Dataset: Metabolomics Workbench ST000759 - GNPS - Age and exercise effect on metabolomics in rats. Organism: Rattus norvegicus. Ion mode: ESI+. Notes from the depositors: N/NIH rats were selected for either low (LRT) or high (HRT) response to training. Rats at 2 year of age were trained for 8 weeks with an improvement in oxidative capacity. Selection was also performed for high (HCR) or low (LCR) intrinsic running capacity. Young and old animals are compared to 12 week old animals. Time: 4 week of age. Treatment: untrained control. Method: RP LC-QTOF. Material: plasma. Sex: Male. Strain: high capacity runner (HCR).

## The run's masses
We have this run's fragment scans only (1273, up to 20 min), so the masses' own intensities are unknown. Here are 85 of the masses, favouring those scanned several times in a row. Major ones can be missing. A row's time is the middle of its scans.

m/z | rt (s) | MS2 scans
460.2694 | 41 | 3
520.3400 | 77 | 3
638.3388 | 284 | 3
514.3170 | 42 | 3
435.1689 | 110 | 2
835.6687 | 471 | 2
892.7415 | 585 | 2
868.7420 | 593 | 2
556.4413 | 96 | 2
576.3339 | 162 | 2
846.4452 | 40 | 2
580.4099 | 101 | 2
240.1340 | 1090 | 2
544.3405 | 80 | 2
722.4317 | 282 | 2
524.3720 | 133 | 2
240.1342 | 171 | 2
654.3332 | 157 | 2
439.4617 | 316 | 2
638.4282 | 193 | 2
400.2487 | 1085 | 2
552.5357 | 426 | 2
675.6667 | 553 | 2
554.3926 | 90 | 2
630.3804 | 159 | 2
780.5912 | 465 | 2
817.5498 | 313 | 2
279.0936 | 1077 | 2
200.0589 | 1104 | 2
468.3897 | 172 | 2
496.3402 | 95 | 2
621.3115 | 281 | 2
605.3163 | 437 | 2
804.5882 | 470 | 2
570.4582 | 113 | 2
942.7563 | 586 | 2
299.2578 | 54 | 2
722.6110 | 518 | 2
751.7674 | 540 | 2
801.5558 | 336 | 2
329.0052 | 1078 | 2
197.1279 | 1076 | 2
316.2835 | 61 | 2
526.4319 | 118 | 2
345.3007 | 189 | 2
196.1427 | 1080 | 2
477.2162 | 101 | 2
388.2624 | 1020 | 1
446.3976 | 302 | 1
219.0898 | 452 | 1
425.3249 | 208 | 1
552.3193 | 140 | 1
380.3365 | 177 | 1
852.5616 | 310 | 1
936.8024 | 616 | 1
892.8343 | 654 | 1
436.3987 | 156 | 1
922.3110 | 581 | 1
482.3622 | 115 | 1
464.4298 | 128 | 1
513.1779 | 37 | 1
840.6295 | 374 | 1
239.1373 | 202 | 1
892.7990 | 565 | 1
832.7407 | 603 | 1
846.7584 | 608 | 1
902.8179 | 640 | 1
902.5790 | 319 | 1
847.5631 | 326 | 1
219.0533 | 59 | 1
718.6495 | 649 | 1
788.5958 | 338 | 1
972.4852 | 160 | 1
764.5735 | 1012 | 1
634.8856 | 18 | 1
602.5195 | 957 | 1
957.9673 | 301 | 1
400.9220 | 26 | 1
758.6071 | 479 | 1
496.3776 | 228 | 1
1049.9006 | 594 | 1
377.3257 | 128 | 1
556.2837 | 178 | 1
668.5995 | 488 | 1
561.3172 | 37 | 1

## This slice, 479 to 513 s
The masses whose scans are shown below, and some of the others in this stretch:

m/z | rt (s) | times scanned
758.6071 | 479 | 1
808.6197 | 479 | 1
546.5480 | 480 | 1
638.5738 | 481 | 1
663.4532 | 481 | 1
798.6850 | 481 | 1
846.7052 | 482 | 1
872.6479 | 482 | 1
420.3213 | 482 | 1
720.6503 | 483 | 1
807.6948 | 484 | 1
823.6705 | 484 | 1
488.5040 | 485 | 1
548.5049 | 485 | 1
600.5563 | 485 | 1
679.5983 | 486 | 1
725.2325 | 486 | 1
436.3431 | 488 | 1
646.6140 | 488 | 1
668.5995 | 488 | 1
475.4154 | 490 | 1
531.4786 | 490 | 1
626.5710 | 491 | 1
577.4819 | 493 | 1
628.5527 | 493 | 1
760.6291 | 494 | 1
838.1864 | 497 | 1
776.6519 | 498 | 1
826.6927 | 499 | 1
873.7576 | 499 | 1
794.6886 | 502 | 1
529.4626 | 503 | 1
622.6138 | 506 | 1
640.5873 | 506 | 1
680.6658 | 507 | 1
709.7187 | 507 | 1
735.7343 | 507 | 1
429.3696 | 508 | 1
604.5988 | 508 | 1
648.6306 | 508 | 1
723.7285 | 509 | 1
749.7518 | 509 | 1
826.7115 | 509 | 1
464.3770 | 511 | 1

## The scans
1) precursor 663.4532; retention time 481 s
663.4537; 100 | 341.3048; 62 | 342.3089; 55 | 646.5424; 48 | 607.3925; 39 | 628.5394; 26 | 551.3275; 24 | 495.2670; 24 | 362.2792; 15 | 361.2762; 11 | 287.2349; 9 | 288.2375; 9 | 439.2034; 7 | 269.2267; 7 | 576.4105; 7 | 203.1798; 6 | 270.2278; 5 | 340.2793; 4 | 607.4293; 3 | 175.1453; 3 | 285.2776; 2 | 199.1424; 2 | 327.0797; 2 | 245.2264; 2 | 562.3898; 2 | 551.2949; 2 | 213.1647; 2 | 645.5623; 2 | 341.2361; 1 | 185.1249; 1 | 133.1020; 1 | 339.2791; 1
Best ion formula, uncertain: C42H64O4P+.

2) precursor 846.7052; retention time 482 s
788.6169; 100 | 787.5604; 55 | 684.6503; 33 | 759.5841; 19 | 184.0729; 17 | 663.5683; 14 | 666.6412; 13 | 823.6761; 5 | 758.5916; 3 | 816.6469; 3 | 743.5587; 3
Ion formula C48H96NO10+; adduct and structure open.

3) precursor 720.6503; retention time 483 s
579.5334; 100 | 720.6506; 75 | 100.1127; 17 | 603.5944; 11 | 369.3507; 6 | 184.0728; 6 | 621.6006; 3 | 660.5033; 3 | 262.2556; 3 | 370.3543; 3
Best ion formula, uncertain: C45H86NO5+. A better scan would help confirm this.
Ranked candidates for C45H85NO5 [M+H]+:
CCCCCCCCC=CCCCCCCCC(=O)OCC(COCCN(CC)CC)OC(=O)CCCCCCCC=CCCCCCCCC (0.18)
other (0.82)
Annotated peaks:
100.1127: C6H14N+
369.3507: C27H45+
579.5334: C37H71O4+ loss of C8H15NO
720.6506: precursor

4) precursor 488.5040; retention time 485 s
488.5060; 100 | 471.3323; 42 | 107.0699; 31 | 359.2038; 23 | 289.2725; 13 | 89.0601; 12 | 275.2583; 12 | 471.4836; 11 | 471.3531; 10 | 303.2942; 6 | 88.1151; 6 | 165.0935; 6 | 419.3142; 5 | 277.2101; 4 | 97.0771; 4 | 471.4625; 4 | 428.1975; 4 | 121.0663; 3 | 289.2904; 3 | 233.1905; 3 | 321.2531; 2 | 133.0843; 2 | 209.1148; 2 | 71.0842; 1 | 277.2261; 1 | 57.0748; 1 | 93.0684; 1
Best ion formula, uncertain: C30H66NO3+.

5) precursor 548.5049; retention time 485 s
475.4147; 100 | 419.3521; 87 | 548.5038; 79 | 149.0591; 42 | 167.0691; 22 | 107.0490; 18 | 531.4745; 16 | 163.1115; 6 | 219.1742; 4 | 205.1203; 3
[M+NH4]+ of C35H62O3; probably Irganox 1076, CCCCCCCCCCCCCCCCCCOC(=O)CCc1cc(C(C)(C)C)c(O)c(C(C)(C)C)c1 or a near isomer. Class: Fatty Acyls.
Ranked candidates for C35H62O3 [M+NH4]+:
Irganox 1076, CCCCCCCCCCCCCCCCCCOC(=O)CCc1cc(C(C)(C)C)c(O)c(C(C)(C)C)c1 (0.39)
octadecyl 3-(2,3-ditert-butyl-4-hydroxyphenyl)propanoate, CCCCCCCCCCCCCCCCCCOC(=O)CCc1ccc(O)c(C(C)(C)C)c1C(C)(C)C (0.03)
other (0.58)
Annotated peaks:
107.0490: C7H7O+
149.0591: C9H9O2+
163.1115: C11H15O+
167.0691: C9H11O3+
419.3521: C27H47O3+ loss of C8H19N
475.4147: C31H55O3+ loss of C4H11N
531.4745: C35H63O3+ loss of NH3
548.5038: precursor

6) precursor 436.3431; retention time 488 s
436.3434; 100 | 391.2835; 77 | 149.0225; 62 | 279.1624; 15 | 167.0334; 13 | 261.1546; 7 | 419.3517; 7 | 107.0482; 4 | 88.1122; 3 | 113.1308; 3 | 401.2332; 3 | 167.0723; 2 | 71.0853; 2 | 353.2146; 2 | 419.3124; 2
C26H46NO4+; most likely C26H42O4 as [M+NH4]+. No structure assigned. Class: Benzene and substituted derivatives.
Annotated peaks:
107.0482: C7H7O+
149.0225: C8H5O3+
167.0334: C8H7O4+
391.2835: C24H39O4+ loss of C2H7N
436.3434: precursor

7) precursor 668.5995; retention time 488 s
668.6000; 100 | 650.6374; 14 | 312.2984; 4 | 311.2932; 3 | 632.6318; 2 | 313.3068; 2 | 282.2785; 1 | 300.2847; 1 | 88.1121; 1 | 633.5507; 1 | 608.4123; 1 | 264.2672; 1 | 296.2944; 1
Ion formula C42H79NNaO3+; adduct and structure open. Another ion of the same compound would help confirm this.

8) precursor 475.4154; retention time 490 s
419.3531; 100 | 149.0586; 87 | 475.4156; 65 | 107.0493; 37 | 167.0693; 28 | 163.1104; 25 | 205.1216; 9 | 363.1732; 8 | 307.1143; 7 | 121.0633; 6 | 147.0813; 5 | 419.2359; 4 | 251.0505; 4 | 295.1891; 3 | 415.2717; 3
Tentatively octadecyl 3-(3-tert-butyl-4-hydroxyphenyl)propanoate, CCCCCCCCCCCCCCCCCCOC(=O)CCc1ccc(O)c(C(C)(C)C)c1 or a related isomer (C31H54O3, [M+H]+). Class: Fatty Acyls.
Annotated peaks:
107.0493: C7H7O+
147.0813: C10H11O+
149.0586: C9H9O2+
167.0693: C9H11O3+
205.1216: C13H17O2+
419.3531: C27H47O3+ loss of C4H8
475.4156: precursor

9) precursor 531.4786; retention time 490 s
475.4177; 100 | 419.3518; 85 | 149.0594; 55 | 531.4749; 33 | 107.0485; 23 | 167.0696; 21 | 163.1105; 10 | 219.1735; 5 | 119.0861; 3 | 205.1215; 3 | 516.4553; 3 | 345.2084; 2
[M+H]+ of C35H62O3; probably Irganox 1076, CCCCCCCCCCCCCCCCCCOC(=O)CCc1cc(C(C)(C)C)c(O)c(C(C)(C)C)c1 or a near isomer. Class: Fatty Acyls.
Annotated peaks:
107.0485: C7H7O+
149.0594: C9H9O2+
167.0696: C9H11O3+
219.1735: C15H23O+
419.3518: C27H47O3+ loss of C8H16
475.4177: C31H55O3+ loss of C4H8
531.4749: precursor

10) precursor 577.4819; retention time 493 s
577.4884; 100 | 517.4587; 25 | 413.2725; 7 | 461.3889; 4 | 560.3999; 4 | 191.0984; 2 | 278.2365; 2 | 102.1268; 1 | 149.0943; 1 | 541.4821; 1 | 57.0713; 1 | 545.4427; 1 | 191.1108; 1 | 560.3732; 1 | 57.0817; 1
Precursor loses C2H4O2 to 517.4587. Small ions: 102.1268 C6H16N+.

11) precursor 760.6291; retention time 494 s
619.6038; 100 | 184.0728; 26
Ion formula C43H87NO7P+; adduct and structure open. Class: Glycerophospholipids.
Annotated peaks:
184.0728: C5H15NO4P+
619.6038: C41H79O3+ loss of C2H8NO4P

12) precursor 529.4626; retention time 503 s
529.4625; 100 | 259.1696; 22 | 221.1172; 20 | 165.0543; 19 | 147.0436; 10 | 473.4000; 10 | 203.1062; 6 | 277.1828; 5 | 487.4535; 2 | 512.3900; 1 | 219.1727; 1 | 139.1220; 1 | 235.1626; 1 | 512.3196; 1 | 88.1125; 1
Tentatively CCCCCCCCCCCCCCCCCCOC(=O)C=Cc1cc(C(C)(C)C)c(O)c(C(C)(C)C)c1 or a related isomer (C35H60O3, [M+H]+).
Annotated peaks:
147.0436: C9H7O2+
165.0543: C9H9O3+
203.1062: C13H15O2+
221.1172: C13H17O3+
259.1696: C17H23O2+
473.4000: C31H53O3+ loss of C4H8
487.4535: C33H59O2+ loss of C2H2O
529.4625: precursor

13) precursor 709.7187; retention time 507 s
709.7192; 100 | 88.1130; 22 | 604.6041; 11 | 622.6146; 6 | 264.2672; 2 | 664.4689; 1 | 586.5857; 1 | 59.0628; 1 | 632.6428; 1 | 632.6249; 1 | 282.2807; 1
Small ions: 88.1130 C5H14N+. Tentative formulas, best first: C45H93N2O3+, score 0.15.

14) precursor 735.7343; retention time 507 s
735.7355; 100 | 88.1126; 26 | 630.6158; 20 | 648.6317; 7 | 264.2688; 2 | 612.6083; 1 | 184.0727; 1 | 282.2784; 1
Small ions: 88.1126 C5H14N+. Tentative formulas, best first: C47H95N2O3+, score 0.08.

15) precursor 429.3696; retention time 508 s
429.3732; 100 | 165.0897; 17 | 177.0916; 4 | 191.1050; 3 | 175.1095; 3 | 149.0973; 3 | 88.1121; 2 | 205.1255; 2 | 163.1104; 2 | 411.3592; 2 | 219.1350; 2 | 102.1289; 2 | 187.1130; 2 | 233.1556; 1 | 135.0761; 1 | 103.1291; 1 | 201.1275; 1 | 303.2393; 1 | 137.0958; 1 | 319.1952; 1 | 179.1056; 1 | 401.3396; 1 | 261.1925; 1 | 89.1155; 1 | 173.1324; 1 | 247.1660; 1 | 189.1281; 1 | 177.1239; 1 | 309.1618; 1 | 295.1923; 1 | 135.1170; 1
Precursor loses H2O to 411.3592. Small ions: 149.0973 C10H13O+, 102.1289 C6H16N+, 88.1121 C5H14N+.

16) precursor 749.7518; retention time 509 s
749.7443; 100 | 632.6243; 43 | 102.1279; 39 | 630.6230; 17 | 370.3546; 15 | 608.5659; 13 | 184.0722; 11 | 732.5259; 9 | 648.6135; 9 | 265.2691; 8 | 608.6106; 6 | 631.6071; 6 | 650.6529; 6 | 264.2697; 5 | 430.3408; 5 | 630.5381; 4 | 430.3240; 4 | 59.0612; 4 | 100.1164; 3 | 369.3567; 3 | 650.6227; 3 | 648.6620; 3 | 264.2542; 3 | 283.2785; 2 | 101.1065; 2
Small ions: 102.1279 C6H16N+, 59.0612 C2H7N2+. Tentative formulas, best first: C48H97N2O3+, score 0.15.

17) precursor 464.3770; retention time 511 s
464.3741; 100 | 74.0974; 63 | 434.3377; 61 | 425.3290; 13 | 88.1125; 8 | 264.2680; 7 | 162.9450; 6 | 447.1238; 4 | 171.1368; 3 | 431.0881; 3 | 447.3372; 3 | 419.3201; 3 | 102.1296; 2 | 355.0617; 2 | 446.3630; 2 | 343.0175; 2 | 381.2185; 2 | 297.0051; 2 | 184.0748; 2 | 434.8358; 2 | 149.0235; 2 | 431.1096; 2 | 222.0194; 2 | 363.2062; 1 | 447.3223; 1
Best ion formula, uncertain: C28H50NO4+. A better scan would help confirm this.
Annotated peaks:
74.0974: C4H12N+
88.1125: C5H14N+
171.1368: C10H19O2+
264.2680: C18H34N+
434.3377: C27H46O4+•
464.3741: precursor

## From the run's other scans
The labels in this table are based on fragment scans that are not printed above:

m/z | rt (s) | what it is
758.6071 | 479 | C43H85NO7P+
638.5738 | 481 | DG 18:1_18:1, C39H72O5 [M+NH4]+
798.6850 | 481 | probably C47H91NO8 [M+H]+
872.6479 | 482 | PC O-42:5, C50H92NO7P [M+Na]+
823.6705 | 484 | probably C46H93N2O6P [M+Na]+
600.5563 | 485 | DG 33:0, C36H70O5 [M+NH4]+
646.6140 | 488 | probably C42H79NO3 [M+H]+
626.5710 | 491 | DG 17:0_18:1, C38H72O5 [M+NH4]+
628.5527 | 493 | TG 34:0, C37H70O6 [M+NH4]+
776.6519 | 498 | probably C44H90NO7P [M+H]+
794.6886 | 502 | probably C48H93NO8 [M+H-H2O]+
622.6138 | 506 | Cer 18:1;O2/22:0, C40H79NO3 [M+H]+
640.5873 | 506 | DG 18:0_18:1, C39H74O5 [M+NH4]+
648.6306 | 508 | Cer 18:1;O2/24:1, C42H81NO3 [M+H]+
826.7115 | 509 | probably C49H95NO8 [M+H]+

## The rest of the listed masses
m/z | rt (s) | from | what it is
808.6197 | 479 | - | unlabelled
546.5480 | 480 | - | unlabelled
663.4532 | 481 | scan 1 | tentatively C42H64O4P+
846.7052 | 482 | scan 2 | probably C48H96NO10+
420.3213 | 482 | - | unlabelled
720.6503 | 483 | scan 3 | tentatively C45H86NO5+
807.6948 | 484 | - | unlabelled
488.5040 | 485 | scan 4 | tentatively C30H66NO3+
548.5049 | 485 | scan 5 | likely Irganox 1076 or an isomer, C35H62O3 [M+NH4]+, usually a lab contaminant
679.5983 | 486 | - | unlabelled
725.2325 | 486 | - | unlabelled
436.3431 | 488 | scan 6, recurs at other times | probably C26H42O4 [M+NH4]+ (perhaps background, or a peak's tail)
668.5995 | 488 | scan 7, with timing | probably [M+Na]+ of the molecule that gives 646.6140 (C42H79NO3)
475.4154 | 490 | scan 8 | tentatively octadecyl 3-(3-tert-butyl-4-hydroxyphenyl)propanoate or an isomer, C31H54O3 [M+H]+, usually a lab contaminant
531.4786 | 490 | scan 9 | likely Irganox 1076 or an isomer, C35H62O3 [M+H]+, usually a lab contaminant
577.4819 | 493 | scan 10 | unlabelled
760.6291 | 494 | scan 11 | C43H87NO7P+
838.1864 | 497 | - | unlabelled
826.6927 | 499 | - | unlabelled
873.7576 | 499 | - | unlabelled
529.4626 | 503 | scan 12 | tentatively CCCCCCCCCCCCCCCCCCOC(=O)C=Cc1cc(C(C)(C)C)c(O)c(C(C)(C)C)c1 or an isomer, C35H60O3 [M+H]+, usually a lab contaminant
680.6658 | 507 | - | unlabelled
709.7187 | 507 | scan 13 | unlabelled
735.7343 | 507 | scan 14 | unlabelled
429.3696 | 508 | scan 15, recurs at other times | unlabelled (perhaps background, or a peak's tail)
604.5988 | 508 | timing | probably [M+H-H2O]+ of the molecule that gives 622.6138 (Cer 18:1;O2/22:0)
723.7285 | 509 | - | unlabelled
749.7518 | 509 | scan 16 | unlabelled
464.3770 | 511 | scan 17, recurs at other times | tentatively C28H50NO4+ (perhaps background, or a peak's tail)

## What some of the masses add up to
- At 488 s, 2 masses probably come from one molecule, C42H79NO3: 646.6140 [M+H]+ and 668.5995 [M+Na]+.
- At 506 s, 2 masses probably come from one molecule, Cer 18:1;O2/22:0 (C40H79NO3): 622.6138 [M+H]+ and 604.5988 [M+H-H2O]+.